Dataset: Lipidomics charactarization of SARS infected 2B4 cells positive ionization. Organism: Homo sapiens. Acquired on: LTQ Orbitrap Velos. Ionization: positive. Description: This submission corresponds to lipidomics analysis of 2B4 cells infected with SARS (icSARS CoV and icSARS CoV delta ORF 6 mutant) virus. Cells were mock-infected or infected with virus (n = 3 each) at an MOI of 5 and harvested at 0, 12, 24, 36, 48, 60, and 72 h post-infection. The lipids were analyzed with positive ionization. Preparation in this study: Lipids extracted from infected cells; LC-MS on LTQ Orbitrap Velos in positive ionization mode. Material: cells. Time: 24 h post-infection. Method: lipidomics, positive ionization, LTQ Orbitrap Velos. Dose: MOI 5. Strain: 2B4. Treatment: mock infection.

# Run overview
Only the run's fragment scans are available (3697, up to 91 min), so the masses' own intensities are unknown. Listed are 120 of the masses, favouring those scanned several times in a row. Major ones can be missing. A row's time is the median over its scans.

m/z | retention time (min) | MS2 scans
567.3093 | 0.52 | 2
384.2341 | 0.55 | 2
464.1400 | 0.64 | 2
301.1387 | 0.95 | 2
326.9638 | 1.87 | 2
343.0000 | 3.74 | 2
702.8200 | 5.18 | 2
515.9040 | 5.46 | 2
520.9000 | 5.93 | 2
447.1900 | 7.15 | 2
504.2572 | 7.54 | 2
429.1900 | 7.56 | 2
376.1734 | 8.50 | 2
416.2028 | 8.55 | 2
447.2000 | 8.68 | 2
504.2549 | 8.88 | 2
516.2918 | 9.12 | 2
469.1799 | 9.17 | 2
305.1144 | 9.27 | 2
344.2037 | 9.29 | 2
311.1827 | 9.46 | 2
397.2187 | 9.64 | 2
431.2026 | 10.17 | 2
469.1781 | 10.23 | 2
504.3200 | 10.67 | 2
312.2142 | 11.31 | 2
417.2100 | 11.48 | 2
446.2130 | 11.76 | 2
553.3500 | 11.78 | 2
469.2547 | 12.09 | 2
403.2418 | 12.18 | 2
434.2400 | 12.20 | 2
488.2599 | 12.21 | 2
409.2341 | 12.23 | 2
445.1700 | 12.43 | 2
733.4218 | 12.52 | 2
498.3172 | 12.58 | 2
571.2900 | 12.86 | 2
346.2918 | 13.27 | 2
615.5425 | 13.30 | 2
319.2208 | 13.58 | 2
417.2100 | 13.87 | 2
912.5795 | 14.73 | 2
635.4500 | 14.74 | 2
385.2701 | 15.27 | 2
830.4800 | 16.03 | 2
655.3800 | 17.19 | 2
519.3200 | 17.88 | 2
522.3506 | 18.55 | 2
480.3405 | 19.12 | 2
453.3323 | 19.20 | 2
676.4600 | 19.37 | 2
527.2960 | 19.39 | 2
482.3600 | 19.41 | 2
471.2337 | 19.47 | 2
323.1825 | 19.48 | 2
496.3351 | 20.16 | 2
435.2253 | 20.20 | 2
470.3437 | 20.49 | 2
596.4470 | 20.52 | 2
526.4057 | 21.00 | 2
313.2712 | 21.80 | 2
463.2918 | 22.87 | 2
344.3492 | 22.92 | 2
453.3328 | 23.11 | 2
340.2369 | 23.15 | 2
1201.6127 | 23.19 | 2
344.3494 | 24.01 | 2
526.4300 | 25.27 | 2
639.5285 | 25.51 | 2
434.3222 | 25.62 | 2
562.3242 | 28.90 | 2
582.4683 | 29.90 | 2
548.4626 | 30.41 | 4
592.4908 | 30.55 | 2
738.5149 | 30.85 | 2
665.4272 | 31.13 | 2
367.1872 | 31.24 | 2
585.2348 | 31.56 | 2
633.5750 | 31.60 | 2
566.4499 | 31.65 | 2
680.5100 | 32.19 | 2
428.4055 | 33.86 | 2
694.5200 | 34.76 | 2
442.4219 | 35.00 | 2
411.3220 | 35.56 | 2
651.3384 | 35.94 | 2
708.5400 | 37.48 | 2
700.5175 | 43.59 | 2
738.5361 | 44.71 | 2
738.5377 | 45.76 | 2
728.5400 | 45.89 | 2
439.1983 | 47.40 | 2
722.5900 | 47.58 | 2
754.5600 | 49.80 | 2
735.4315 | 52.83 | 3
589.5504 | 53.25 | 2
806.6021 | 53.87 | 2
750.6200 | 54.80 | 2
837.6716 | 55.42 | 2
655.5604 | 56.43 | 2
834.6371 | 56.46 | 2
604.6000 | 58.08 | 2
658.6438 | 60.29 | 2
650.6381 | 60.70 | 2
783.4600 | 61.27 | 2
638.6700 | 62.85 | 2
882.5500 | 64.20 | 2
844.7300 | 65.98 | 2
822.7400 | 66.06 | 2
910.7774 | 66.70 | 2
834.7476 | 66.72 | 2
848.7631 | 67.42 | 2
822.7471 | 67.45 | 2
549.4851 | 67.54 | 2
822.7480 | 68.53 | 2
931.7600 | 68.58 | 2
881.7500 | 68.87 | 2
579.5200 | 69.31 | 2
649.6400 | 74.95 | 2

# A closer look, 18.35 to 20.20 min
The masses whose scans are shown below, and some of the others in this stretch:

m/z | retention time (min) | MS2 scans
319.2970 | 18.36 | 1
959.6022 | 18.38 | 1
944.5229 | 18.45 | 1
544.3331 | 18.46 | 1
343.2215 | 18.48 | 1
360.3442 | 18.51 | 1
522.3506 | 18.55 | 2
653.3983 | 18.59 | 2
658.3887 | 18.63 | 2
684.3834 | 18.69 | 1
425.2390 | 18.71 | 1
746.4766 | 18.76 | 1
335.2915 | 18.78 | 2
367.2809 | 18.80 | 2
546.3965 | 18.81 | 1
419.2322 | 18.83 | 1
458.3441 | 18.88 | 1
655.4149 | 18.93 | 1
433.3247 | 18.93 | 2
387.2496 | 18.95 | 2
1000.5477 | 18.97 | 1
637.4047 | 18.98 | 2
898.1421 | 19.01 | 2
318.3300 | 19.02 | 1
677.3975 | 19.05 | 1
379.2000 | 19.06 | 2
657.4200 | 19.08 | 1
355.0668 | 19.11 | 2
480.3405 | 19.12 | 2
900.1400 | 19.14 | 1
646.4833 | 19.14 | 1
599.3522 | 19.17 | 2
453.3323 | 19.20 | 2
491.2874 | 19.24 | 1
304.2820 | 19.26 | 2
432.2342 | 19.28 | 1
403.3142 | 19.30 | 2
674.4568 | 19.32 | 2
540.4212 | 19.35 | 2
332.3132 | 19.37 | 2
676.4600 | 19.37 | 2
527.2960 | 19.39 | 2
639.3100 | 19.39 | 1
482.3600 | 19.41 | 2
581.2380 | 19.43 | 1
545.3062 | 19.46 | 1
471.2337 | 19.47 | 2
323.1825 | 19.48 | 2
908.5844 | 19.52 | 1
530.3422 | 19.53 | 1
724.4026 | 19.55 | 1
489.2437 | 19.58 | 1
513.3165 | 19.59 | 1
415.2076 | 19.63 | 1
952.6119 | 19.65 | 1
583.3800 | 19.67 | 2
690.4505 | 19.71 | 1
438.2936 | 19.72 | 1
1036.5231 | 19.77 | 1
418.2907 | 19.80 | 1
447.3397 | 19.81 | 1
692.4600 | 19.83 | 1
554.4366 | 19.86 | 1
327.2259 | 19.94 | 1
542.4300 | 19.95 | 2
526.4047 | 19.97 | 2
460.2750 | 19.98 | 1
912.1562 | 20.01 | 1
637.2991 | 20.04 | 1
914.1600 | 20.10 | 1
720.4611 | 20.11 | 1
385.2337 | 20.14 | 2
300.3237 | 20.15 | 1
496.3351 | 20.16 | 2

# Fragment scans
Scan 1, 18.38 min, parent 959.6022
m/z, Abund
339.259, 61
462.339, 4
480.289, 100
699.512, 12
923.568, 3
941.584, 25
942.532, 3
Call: Probably LPE 18:1, C23H46NO7P, as [2M+H]+. Another ion of the same compound would help confirm this.

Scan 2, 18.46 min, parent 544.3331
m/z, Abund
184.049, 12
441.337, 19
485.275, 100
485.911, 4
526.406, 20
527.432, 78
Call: The ion is C26H52NNaO7P+. A better scan would help confirm this. Much of the strong signal is not assigned to this ion.

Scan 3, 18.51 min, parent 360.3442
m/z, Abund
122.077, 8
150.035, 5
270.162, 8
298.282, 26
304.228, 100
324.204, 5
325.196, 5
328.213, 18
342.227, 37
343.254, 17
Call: Best ion formula, uncertain: C21H46NO3+.

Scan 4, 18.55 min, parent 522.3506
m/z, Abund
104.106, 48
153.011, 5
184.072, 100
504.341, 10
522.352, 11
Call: Fragments: 184.072 C5H15NO4P+, 104.106 C5H14NO+. LPC 18:1, C26H52NO7P, [M+H]+; lysophosphatidylcholine by its class-specific fragments.

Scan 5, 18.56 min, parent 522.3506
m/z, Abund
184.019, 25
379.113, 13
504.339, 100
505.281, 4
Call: Neutral losses: H2O to 504.339. The ion is C26H53NO7P+. Class: Glycerophospholipids. A better scan would help confirm this.

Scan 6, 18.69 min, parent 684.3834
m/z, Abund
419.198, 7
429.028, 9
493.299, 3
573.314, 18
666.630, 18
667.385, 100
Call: Tentative formulas, best first: C42H54NO7+ 0.28.

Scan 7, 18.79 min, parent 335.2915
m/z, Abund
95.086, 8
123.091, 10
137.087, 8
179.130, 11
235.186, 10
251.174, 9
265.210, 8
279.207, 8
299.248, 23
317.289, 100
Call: The ion is C22H39O2+. A better scan would help confirm this. Much of the strong signal is not assigned to this ion.

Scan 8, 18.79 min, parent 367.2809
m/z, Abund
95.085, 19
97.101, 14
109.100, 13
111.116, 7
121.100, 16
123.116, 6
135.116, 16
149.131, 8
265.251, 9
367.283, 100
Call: Fragment formulas: 135.116 C10H15+, 121.100 C9H13+, 97.101 C7H13+, 95.085 C7H11+. The ion is C22H39O4+.

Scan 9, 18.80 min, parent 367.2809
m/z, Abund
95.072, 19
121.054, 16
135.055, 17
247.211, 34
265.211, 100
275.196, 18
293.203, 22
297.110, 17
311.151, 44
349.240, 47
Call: Best ion formula, uncertain: C22H39O4+. A better scan would help confirm this. Much of the strong signal is not assigned to this ion.

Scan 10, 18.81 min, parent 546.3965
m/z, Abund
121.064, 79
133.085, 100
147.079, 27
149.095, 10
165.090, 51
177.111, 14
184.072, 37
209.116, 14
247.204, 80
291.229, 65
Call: Low-mass fragments fit 149.095 C10H13O+, 133.085 C6H13O3+, 121.064 C8H9O+. Commonly read as 133.085 (polyethylene glycol unit), though other structures fit. Tentative formulas, best first: C29H56NO8+ 0.44.

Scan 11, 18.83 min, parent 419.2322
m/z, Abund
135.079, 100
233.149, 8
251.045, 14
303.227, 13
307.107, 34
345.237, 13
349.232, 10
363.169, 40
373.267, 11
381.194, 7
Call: Fragment formulas: 363.169 C20H28O4P+, 307.107 C16H20O4P+, 251.045 C12H12O4P+, 135.079 C9H11O+. Likely formula C24H35O4P ([M+H]+, ion C24H36O4P+).

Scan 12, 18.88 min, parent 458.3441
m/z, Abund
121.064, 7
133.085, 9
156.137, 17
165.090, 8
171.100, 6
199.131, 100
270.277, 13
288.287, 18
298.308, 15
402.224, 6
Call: Assigned ions: 288.287 C17H38NO2+, 199.131 C11H19O3+, 156.137 C9H18NO+. Best ion formula, uncertain: C25H48NO6+.
Ranked candidates for C25H44O6 [M+NH4]+:
CCCCCCCCCc1ccc(OCCOCCOCCOCCOCCO)cc1 0.15
none of these 0.85

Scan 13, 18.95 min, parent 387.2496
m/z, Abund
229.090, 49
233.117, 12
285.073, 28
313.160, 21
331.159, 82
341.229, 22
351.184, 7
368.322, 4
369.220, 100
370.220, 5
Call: Best ion formula, uncertain: C24H35O4+. A better scan would help confirm this. Much of the strong signal is not assigned to this ion.

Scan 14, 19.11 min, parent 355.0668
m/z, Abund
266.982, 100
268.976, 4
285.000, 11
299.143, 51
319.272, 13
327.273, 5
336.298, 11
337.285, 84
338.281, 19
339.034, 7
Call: Likely siloxane background ion. A better scan would help confirm this.

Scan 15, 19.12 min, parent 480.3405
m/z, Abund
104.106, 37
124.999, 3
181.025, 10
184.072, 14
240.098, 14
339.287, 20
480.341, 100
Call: Fragment formulas: 339.287 C21H39O3+, 104.106 C5H14NO+. Likely formula C24H50NO6P ([M+H]+, ion C24H51NO6P+). Class: Glycerophospholipids.

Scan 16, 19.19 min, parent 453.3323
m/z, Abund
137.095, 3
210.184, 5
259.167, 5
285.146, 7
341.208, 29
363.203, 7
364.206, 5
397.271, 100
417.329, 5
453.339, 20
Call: Neutral losses: C4H8 to 397.271. Assigned ions: 397.271 C26H37O3+, 341.208 C22H29O3+, 285.146 C18H21O3+. Likely formula C30H44O3 ([M+H]+, ion C30H45O3+).

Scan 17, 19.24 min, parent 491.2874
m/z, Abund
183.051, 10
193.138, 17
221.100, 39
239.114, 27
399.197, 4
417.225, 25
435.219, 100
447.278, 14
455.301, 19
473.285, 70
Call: Comes out with scan 16, and together they fit one molecule, C30H44O3, as [M+H]+ there and [M+K]+ here. The ion is then C30H44KO3+.

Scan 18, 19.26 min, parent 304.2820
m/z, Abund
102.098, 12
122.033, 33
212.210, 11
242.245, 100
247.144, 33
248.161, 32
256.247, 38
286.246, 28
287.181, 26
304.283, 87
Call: Best ion formula, uncertain: C17H38NO3+.

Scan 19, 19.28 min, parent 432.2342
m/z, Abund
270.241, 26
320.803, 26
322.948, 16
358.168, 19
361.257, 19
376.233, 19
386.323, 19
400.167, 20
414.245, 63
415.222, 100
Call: Best ion formula, uncertain: C24H34NO6+. A better scan would help confirm this. Much of the strong signal is not assigned to this ion.

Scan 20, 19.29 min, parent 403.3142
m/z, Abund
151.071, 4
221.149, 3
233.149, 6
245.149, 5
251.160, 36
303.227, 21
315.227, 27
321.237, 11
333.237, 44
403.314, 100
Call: Tentative formulas, best first: C24H44NaO3+ 0.11.

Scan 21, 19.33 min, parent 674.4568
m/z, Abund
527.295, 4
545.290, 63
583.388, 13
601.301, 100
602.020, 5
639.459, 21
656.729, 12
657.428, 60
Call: Best ion formula, uncertain: C39H64NO8+. A better scan would help confirm this. Much of the strong signal is not assigned to this ion.

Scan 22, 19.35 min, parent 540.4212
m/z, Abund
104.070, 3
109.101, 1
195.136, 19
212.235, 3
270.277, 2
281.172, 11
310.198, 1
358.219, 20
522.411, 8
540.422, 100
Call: Fragments: 358.219 C18H32NO6+, 281.172 C16H25O4+, 195.136 C12H19O2+. Best ion formula, uncertain: C31H58NO6+.

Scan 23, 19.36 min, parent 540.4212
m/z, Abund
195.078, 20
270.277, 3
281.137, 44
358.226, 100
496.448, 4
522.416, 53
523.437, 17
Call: Best ion formula, uncertain: C31H58NO6+. A better scan would help confirm this.

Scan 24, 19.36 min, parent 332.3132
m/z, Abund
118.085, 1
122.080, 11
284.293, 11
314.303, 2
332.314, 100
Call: Neutral losses: H2O to 314.303. Peaks explained: 314.303 C19H40NO2+, 284.293 C18H38NO+, 122.080 C4H12NO3+. Best ion formula, uncertain: C19H42NO3+.

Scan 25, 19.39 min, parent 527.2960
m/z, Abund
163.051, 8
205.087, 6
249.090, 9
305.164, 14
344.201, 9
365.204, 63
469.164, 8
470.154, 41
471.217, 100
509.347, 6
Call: Best ion formula, uncertain: C31H43O7+. A better scan would help confirm this. Much of the strong signal is not assigned to this ion.

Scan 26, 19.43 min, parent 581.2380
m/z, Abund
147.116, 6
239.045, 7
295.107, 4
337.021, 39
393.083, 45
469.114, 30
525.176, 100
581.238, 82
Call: Neutral losses: C4H8 to 525.176. Low-mass fragments fit 147.116 C11H15+. Tentative formulas, best first: C29H43O8P2+ 0.20.

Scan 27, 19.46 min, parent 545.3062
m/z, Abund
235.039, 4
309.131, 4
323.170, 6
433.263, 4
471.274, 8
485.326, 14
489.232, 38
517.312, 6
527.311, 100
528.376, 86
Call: Best ion formula, uncertain: C31H45O8+. Another ion of the same compound would help confirm this. Much of the strong signal is not assigned to this ion.

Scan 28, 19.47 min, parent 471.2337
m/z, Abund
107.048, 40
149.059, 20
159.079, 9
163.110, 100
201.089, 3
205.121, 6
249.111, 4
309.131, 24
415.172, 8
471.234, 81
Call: Likely formula C27H34O7 ([M+H]+, ion C27H35O7+).
Ranked candidates for C27H34O7 [M+H]+:
CC(C)(C)c1cc(CCC(=O)OCC2(COC(=O)CCc3ccc(O)cc3)COC2)ccc1O (in silico) 0.17
none of these 0.83

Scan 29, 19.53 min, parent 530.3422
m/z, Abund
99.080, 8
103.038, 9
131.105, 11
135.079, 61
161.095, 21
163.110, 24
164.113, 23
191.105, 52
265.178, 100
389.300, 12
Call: Low-mass fragments fit 135.079 C9H11O+, 131.105 C7H15O2+, 103.038 C4H7O3+, 99.080 C6H11O+.

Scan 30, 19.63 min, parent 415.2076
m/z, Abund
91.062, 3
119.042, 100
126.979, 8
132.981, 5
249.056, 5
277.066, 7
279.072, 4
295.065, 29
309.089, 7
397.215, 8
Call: The ion is C24H31O6+. A better scan would help confirm this. Much of the strong signal is not assigned to this ion.

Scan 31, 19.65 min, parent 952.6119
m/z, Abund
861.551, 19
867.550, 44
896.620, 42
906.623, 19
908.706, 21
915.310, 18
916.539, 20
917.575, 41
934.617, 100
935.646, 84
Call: Neutral losses: H2O + NH3 to 917.575, C3H9NO2 to 861.551.

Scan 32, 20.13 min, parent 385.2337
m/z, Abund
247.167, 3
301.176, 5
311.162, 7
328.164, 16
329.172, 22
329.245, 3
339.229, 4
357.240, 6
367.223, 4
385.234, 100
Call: Assigned ions: 329.172 C20H25O4+, 311.162 C20H23O3+. The ion is C24H33O4+.

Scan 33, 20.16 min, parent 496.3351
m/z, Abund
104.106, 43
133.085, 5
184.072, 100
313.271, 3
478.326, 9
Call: Assigned ions: 478.326 C24H49NO6P+, 184.072 C5H15NO4P+, 104.106 C5H14NO+. LPC 16:0, C24H50NO7P, [M+H]+; lysophosphatidylcholine by its class-specific fragments.

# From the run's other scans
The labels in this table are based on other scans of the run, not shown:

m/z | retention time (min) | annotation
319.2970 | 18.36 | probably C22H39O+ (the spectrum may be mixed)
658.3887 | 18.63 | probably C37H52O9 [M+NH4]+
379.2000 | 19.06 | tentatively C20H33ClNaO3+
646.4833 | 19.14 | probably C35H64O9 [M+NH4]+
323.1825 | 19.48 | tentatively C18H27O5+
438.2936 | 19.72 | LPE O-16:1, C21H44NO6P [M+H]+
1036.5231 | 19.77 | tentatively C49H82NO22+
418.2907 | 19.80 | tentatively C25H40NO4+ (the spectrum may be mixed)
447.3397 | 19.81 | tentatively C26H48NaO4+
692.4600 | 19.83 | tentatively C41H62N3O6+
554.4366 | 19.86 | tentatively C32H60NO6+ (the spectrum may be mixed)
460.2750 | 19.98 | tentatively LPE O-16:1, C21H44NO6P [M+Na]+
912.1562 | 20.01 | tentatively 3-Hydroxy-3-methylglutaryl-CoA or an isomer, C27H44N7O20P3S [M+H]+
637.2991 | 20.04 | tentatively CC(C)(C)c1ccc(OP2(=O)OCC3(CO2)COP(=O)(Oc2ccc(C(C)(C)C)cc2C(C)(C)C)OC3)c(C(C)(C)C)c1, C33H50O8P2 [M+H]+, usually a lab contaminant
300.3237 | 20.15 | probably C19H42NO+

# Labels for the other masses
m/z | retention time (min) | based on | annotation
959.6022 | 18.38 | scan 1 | likely LPE 18:1, C23H46NO7P [2M+H]+
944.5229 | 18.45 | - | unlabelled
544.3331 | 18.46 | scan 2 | probably C26H52NNaO7P+ (the spectrum may be mixed)
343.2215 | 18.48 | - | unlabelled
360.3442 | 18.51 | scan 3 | tentatively C21H46NO3+
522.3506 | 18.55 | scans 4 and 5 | LPC 18:1, C26H52NO7P [M+H]+
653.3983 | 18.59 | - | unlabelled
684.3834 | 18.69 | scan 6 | unlabelled
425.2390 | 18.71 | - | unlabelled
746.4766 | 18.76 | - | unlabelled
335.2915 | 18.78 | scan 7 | probably C22H39O2+ (the spectrum may be mixed)
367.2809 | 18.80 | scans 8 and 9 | C22H39O4+
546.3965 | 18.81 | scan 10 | unlabelled
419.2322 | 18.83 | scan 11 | probably C24H35O4P [M+H]+
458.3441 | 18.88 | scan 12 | tentatively C25H48NO6+
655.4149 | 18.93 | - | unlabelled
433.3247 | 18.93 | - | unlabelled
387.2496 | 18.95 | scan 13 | tentatively C24H35O4+ (the spectrum may be mixed)
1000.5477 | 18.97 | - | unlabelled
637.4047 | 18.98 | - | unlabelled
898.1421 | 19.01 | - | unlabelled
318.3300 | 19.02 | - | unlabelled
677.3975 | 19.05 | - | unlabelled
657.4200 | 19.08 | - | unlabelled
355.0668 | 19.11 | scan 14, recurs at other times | probably a siloxane background ion (perhaps background, or a peak's tail)
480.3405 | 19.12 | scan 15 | probably C24H50NO6P [M+H]+
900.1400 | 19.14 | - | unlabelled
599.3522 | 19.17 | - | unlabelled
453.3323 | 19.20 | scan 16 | probably C30H44O3 [M+H]+
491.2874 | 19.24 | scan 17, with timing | probably [M+K]+ of the molecule that gives 453.3323 (C30H44O3)
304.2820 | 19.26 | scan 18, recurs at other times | tentatively C17H38NO3+ (perhaps background, or a peak's tail)
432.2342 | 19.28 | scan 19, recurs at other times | tentatively C24H34NO6+ (the spectrum may be mixed) (perhaps background, or a peak's tail)
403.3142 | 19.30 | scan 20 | unlabelled
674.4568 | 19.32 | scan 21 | tentatively C39H64NO8+ (the spectrum may be mixed)
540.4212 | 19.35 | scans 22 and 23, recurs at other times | tentatively C31H58NO6+ (perhaps background, or a peak's tail)
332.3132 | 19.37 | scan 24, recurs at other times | tentatively C19H42NO3+ (perhaps background, or a peak's tail)
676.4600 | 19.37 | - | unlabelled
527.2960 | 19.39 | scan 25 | tentatively C31H43O7+ (the spectrum may be mixed)
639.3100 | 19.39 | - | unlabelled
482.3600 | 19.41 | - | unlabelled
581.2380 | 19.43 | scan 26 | unlabelled
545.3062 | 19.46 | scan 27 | tentatively C31H45O8+ (the spectrum may be mixed)
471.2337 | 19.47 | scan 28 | probably C27H34O7 [M+H]+
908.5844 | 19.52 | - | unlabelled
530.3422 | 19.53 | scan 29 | unlabelled
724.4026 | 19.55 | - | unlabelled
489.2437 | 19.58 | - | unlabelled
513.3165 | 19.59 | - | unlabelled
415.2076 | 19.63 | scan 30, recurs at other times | probably C24H31O6+ (the spectrum may be mixed) (perhaps background, or a peak's tail)
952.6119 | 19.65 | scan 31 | unlabelled
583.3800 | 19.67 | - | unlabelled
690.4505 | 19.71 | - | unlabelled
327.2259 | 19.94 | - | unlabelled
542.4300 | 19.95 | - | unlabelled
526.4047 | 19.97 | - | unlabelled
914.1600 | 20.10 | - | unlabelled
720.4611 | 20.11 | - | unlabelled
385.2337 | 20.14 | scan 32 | C24H33O4+
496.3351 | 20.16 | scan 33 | LPC 16:0, C24H50NO7P [M+H]+

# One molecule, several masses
- At 19.20 min, 2 masses probably come from one molecule, C30H44O3: 453.3323 [M+H]+ and 491.2874 [M+K]+.